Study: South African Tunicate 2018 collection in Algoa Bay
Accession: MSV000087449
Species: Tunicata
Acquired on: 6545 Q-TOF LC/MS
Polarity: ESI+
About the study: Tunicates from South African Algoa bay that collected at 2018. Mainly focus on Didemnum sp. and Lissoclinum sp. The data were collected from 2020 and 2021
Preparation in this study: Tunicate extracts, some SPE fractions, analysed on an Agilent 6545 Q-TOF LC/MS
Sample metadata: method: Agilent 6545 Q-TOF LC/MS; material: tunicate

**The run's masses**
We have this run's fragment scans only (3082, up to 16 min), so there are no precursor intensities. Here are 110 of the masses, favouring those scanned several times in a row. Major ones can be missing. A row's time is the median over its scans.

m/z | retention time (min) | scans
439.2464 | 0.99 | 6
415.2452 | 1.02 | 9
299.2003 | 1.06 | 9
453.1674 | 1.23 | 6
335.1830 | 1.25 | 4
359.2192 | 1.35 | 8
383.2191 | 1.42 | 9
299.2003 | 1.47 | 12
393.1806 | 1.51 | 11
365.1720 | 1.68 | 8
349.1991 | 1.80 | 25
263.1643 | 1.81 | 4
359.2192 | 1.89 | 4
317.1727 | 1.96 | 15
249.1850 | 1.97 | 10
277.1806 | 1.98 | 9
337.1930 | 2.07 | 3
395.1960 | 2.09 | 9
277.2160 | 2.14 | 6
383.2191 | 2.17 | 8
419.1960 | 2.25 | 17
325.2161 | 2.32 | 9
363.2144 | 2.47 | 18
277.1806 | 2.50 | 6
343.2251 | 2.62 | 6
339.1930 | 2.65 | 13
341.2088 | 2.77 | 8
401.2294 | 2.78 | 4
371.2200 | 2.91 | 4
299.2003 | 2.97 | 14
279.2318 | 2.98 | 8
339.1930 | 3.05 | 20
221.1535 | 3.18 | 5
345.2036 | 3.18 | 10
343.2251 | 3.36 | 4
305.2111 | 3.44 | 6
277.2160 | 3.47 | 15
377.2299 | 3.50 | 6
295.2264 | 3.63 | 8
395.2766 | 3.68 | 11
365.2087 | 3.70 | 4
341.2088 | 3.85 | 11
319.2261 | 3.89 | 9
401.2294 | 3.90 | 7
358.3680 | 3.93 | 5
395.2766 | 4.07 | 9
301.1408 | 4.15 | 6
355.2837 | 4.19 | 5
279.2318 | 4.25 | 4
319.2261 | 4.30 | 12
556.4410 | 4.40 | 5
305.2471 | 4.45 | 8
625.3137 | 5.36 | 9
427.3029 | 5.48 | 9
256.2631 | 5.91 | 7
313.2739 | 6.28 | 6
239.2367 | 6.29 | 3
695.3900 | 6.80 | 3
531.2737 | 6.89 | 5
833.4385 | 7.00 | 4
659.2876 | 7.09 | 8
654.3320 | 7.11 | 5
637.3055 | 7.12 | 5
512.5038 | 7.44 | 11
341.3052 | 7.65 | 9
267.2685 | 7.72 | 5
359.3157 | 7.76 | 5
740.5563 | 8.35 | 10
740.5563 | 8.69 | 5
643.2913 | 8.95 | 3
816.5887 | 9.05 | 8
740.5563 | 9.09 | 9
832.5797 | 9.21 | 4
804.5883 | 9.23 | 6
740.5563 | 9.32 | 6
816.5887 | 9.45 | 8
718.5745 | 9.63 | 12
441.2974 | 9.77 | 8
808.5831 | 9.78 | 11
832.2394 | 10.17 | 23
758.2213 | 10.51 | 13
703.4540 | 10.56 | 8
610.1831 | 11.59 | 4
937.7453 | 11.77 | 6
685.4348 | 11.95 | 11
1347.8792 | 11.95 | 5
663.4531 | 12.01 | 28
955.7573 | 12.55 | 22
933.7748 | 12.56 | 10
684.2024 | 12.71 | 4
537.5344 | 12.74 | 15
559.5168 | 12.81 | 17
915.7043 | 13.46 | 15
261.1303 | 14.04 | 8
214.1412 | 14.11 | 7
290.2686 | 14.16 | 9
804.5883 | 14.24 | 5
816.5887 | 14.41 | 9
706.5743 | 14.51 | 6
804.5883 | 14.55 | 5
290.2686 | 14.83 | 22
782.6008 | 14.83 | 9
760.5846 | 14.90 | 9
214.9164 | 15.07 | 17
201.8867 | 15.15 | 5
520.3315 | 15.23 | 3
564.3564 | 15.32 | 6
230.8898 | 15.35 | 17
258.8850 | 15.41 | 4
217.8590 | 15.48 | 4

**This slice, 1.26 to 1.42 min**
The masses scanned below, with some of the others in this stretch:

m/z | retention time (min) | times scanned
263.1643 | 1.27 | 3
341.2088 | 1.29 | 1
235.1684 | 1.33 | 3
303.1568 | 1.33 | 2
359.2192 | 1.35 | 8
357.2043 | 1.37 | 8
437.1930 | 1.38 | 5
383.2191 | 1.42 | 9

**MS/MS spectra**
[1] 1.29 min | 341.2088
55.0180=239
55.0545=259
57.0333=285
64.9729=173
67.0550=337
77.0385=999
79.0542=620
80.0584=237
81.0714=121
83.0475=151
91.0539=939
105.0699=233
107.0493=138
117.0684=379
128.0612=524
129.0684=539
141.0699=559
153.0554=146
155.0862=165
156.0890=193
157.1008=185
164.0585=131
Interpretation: Best ion formula, uncertain: C20H30NaO3+.
Fragment ions: 157.1008 C12H13+ (loss of C8H17NaO3) | 155.0862 C12H11+ | 153.0554 C8H9O3+ (loss of C12H21Na) | 141.0699 C11H9+ | 128.0612 C10H8+• | 107.0493 C7H7O+ | 105.0699 C8H9+ | 91.0539 C7H7+ | 83.0475 C3H8NaO+ | 79.0542 C6H7+ | 77.0385 C6H5+ | 67.0550 C5H7+ | 57.0333 C3H5O+ | 55.0545 C4H7+ | 55.0180 C3H3O+

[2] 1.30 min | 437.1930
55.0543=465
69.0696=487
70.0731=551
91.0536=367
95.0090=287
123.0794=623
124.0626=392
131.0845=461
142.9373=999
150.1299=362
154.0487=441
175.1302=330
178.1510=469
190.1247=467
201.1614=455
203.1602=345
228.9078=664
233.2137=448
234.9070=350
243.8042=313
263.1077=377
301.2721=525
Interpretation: Best ion formula, uncertain: C24H30NaO6+. This scan alone may not settle the call. Much of the strong signal is not assigned to this ion.

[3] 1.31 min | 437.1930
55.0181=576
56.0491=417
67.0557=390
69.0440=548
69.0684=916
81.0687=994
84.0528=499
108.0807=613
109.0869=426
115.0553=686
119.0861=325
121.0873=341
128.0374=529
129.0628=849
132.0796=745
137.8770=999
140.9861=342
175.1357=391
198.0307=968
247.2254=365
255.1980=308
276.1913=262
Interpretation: Best ion formula, uncertain: C24H30NaO6+. This scan alone may not settle the call. Much of the strong signal is not assigned to this ion.

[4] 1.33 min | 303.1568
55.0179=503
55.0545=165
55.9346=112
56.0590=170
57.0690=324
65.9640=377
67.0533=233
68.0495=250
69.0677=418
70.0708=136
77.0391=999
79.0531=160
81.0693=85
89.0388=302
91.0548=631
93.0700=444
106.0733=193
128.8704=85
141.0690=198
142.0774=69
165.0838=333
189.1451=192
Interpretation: Best ion formula, uncertain: C16H24NaO4+.
Fragment ions: 141.0690 C11H9+ | 93.0700 C7H9+ | 91.0548 C7H7+ | 89.0388 C7H5+ | 81.0693 C6H9+ | 77.0391 C6H5+ | 67.0533 C5H7+ | 57.0690 C4H9+ | 55.0545 C4H7+ | 55.0179 C3H3O+

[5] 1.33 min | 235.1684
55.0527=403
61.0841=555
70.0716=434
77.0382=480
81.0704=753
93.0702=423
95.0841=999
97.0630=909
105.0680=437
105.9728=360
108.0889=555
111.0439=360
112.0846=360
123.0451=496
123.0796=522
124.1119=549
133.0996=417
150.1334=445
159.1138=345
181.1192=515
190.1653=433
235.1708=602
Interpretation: By mass alone: 93.0702 C7H9+, 81.0704 C6H9+, 77.0382 C6H5+. No formula scored well. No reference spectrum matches.

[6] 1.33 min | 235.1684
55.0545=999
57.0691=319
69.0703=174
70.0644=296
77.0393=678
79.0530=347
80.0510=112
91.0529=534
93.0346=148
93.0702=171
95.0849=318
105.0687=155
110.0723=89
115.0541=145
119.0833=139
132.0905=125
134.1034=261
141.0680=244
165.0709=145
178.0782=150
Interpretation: By mass alone: 95.0849 C7H11+, 93.0702 C7H9+, 77.0393 C6H5+, 70.0644 C4H8N+, 69.0703 C5H9+, 57.0691 C4H9+, 55.0545 C4H7+. No formula scored well. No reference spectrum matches.

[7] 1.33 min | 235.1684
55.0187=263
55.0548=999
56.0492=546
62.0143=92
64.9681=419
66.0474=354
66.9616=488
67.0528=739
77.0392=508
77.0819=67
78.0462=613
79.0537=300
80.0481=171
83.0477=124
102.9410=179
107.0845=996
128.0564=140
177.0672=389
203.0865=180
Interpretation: Best ion formula, uncertain: C15H23O2+. This scan alone may not settle the call.

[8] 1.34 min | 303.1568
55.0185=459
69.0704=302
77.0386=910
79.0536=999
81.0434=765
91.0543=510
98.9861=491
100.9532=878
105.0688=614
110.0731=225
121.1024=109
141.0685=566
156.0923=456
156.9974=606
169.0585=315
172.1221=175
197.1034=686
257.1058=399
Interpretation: Best ion formula, uncertain: C16H24NaO4+.

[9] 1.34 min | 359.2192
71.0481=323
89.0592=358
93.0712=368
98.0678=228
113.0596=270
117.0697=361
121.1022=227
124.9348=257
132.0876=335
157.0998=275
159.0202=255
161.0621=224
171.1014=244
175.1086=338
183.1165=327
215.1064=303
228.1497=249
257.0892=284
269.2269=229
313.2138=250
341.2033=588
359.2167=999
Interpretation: Best ion formula, uncertain: C20H32NaO4+.

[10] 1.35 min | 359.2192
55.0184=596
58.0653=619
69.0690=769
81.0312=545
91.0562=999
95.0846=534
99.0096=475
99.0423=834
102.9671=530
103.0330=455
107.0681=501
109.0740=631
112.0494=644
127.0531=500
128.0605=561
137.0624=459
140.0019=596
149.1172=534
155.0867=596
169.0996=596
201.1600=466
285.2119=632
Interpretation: C20H32NaO4+; most likely C20H32O4 as [M+Na]+. No structure assigned.

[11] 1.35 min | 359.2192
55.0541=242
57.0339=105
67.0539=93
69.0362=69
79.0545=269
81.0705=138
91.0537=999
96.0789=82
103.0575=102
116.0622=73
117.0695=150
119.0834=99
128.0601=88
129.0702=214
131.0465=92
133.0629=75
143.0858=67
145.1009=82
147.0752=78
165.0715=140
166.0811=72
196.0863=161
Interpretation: C20H32NaO4+; most likely C20H32O4 as [M+Na]+. No structure assigned.
Fragment ions: 145.1009 C11H13+ | 143.0858 C11H11+ | 133.0629 C7H10NaO+ | 131.0465 C7H8NaO+ | 129.0702 C10H9+ | 117.0695 C9H9+ | 91.0537 C7H7+ | 81.0705 C6H9+ | 79.0545 C6H7+ | 67.0539 C5H7+ | 57.0339 C3H5O+ | 55.0541 C4H7+

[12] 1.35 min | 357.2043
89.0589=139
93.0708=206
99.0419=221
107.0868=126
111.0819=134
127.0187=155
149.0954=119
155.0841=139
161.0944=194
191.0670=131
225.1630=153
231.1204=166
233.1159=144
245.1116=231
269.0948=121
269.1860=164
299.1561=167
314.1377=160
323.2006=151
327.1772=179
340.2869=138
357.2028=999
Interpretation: Best ion formula, uncertain: C20H30NaO4+. This scan alone may not settle the call.

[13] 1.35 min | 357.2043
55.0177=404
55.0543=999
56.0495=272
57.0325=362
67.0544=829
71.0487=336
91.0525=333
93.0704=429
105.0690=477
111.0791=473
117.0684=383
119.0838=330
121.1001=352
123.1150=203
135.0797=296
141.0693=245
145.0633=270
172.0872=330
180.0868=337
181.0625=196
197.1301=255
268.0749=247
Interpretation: Best ion formula, uncertain: C20H30NaO4+.
Fragment ions: 181.0625 C11H10NaO+ (loss of C9H20O3) | 145.0633 C8H10NaO+ | 141.0693 C11H9+ | 135.0797 C9H11O+ | 105.0690 C8H9+ | 93.0704 C7H9+ | 71.0487 C4H7O+ | 67.0544 C5H7+ | 55.0543 C4H7+ | 55.0177 C3H3O+

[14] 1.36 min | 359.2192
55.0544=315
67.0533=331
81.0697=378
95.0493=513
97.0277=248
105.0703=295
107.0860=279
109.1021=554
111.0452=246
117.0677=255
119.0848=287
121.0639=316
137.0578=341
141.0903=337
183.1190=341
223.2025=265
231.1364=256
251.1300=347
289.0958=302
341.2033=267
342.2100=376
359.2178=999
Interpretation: C20H32NaO4+; most likely C20H32O4 as [M+Na]+. No structure assigned.
Fragment ions: 359.2178 C20H32NaO4+ precursor | 231.1364 C13H20NaO2+ (loss of C7H12O2) | 223.2025 C13H28NaO+ (loss of C7H4O3) | 141.0903 C8H13O2+ | 137.0578 C6H10NaO2+ | 121.0639 C8H9O+ | 119.0848 C9H11+ | 107.0860 C8H11+ | 105.0703 C8H9+ | 97.0277 C5H5O2+ | 95.0493 C6H7O+ | 81.0697 C6H9+ | 67.0533 C5H7+ | 55.0544 C4H7+

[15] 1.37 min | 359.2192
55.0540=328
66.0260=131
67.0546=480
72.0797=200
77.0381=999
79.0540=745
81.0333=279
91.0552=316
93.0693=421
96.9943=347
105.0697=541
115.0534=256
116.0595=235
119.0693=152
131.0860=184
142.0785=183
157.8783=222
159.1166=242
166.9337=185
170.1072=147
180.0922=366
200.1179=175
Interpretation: C20H32NaO4+; most likely C20H32O4 as [M+Na]+. No structure assigned.
Fragment ions: 200.1179 C12H17NaO+• | 180.0922 C14H12+• | 159.1166 C12H15+ | 142.0785 C11H10+• | 131.0860 C10H11+ | 119.0693 C5H11O3+ | 115.0534 C9H7+ | 105.0697 C8H9+ | 93.0693 C7H9+ | 91.0552 C7H7+ | 81.0333 C5H5O+ | 79.0540 C6H7+ | 77.0381 C6H5+ | 67.0546 C5H7+ | 55.0540 C4H7+

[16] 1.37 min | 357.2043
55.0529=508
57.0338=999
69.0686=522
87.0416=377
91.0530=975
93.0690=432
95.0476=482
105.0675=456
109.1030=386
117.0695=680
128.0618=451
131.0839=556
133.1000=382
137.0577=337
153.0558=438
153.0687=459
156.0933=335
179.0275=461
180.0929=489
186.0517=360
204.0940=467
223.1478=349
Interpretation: Best ion formula, uncertain: C20H30NaO4+.

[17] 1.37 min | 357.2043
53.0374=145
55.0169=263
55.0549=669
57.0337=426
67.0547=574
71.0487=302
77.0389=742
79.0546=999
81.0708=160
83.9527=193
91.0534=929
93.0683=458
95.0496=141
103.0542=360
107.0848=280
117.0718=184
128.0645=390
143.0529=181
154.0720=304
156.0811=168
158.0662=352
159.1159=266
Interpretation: Best ion formula, uncertain: C20H30NaO4+.
Fragment ions: 159.1159 C12H15+ (loss of C8H15NaO4) | 107.0848 C8H11+ | 103.0542 C8H7+ | 95.0496 C6H7O+ | 91.0534 C7H7+ | 81.0708 C6H9+ | 79.0546 C6H7+ | 77.0389 C6H5+ | 71.0487 C4H7O+ | 67.0547 C5H7+ | 57.0337 C3H5O+ | 55.0549 C4H7+ | 55.0169 C3H3O+

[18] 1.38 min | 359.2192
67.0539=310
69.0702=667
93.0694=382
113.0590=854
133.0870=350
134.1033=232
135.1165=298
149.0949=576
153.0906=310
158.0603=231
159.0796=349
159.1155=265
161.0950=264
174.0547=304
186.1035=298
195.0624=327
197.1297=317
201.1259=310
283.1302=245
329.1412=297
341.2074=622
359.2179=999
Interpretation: C20H32NaO4+; most likely C20H32O4 as [M+Na]+. No structure assigned.
Fragment ions: 359.2179 C20H32NaO4+ precursor | 341.2074 C20H30NaO3+ (loss of H2O) | 201.1259 C12H18NaO+ (loss of C8H14O3) | 195.0624 C8H12NaO4+ (loss of C12H20) | 186.1035 C13H14O+• | 161.0950 C11H13O+ (loss of C9H19NaO3) | 159.0796 C11H11O+ | 153.0906 C9H13O2+ | 135.1165 C10H15+ | 113.0590 C6H9O2+ | 93.0694 C7H9+ | 69.0702 C5H9+ | 67.0539 C5H7+
Ranked candidates for C20H32O4 [M+Na]+: Prostaglandin A1, CCCCCC(O)C=CC1C=CC(=O)C1CCCCCCC(=O)O, p=0.24 | PGB1, CCCCCC(O)C=CC1=C(CCCCCCC(=O)O)C(=O)CC1, p=0.08 | other, p=0.68

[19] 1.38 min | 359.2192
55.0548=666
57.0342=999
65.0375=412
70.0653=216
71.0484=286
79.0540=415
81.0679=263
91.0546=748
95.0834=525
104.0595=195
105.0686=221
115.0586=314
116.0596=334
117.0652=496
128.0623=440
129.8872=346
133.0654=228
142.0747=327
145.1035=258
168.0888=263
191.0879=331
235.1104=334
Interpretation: By mass alone: 117.0652 C4H9N2O2+, 91.0546 C7H7+, 79.0540 C6H7+, 70.0653 C4H8N+, 57.0342 C3H5O+, 55.0548 C4H7+. No formula scored well. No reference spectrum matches.

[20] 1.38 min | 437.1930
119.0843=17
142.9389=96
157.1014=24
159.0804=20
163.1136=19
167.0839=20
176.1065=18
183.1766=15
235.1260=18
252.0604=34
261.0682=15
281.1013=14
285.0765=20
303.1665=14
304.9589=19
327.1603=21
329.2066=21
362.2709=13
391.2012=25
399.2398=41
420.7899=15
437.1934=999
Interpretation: Best ion formula, uncertain: C24H30NaO6+. This scan alone may not settle the call.

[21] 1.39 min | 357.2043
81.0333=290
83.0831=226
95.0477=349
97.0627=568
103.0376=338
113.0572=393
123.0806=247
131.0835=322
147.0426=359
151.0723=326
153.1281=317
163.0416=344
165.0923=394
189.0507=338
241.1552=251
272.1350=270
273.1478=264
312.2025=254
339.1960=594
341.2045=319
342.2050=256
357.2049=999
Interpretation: Best ion formula, uncertain: C20H30NaO4+. This scan alone may not settle the call.

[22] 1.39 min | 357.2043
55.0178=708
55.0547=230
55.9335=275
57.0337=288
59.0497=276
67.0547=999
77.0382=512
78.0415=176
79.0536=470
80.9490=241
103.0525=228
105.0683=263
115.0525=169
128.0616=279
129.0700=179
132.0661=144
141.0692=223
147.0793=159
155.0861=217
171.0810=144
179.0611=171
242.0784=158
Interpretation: Best ion formula, uncertain: C20H30NaO4+.
Fragment ions: 171.0810 C12H11O+ | 155.0861 C12H11+ | 141.0692 C11H9+ | 129.0700 C10H9+ | 128.0616 C10H8+• | 79.0536 C6H7+ | 77.0382 C6H5+ | 67.0547 C5H7+ | 59.0497 C3H7O+ | 57.0337 C3H5O+ | 55.0547 C4H7+ | 55.0178 C3H3O+

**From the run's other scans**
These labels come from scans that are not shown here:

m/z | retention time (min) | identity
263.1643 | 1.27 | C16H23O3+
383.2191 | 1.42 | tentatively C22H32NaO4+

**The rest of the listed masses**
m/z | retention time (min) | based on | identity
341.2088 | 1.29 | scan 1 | tentatively C20H30NaO3+
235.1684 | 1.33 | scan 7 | tentatively C15H23O2+
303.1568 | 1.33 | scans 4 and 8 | tentatively C16H24NaO4+
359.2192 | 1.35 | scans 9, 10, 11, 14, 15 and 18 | probably C20H32O4 [M+Na]+
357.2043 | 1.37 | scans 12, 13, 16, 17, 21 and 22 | tentatively C20H30NaO4+
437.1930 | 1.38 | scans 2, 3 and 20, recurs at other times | tentatively C24H30NaO6+ (the spectrum may be mixed) (perhaps background, or a peak's tail)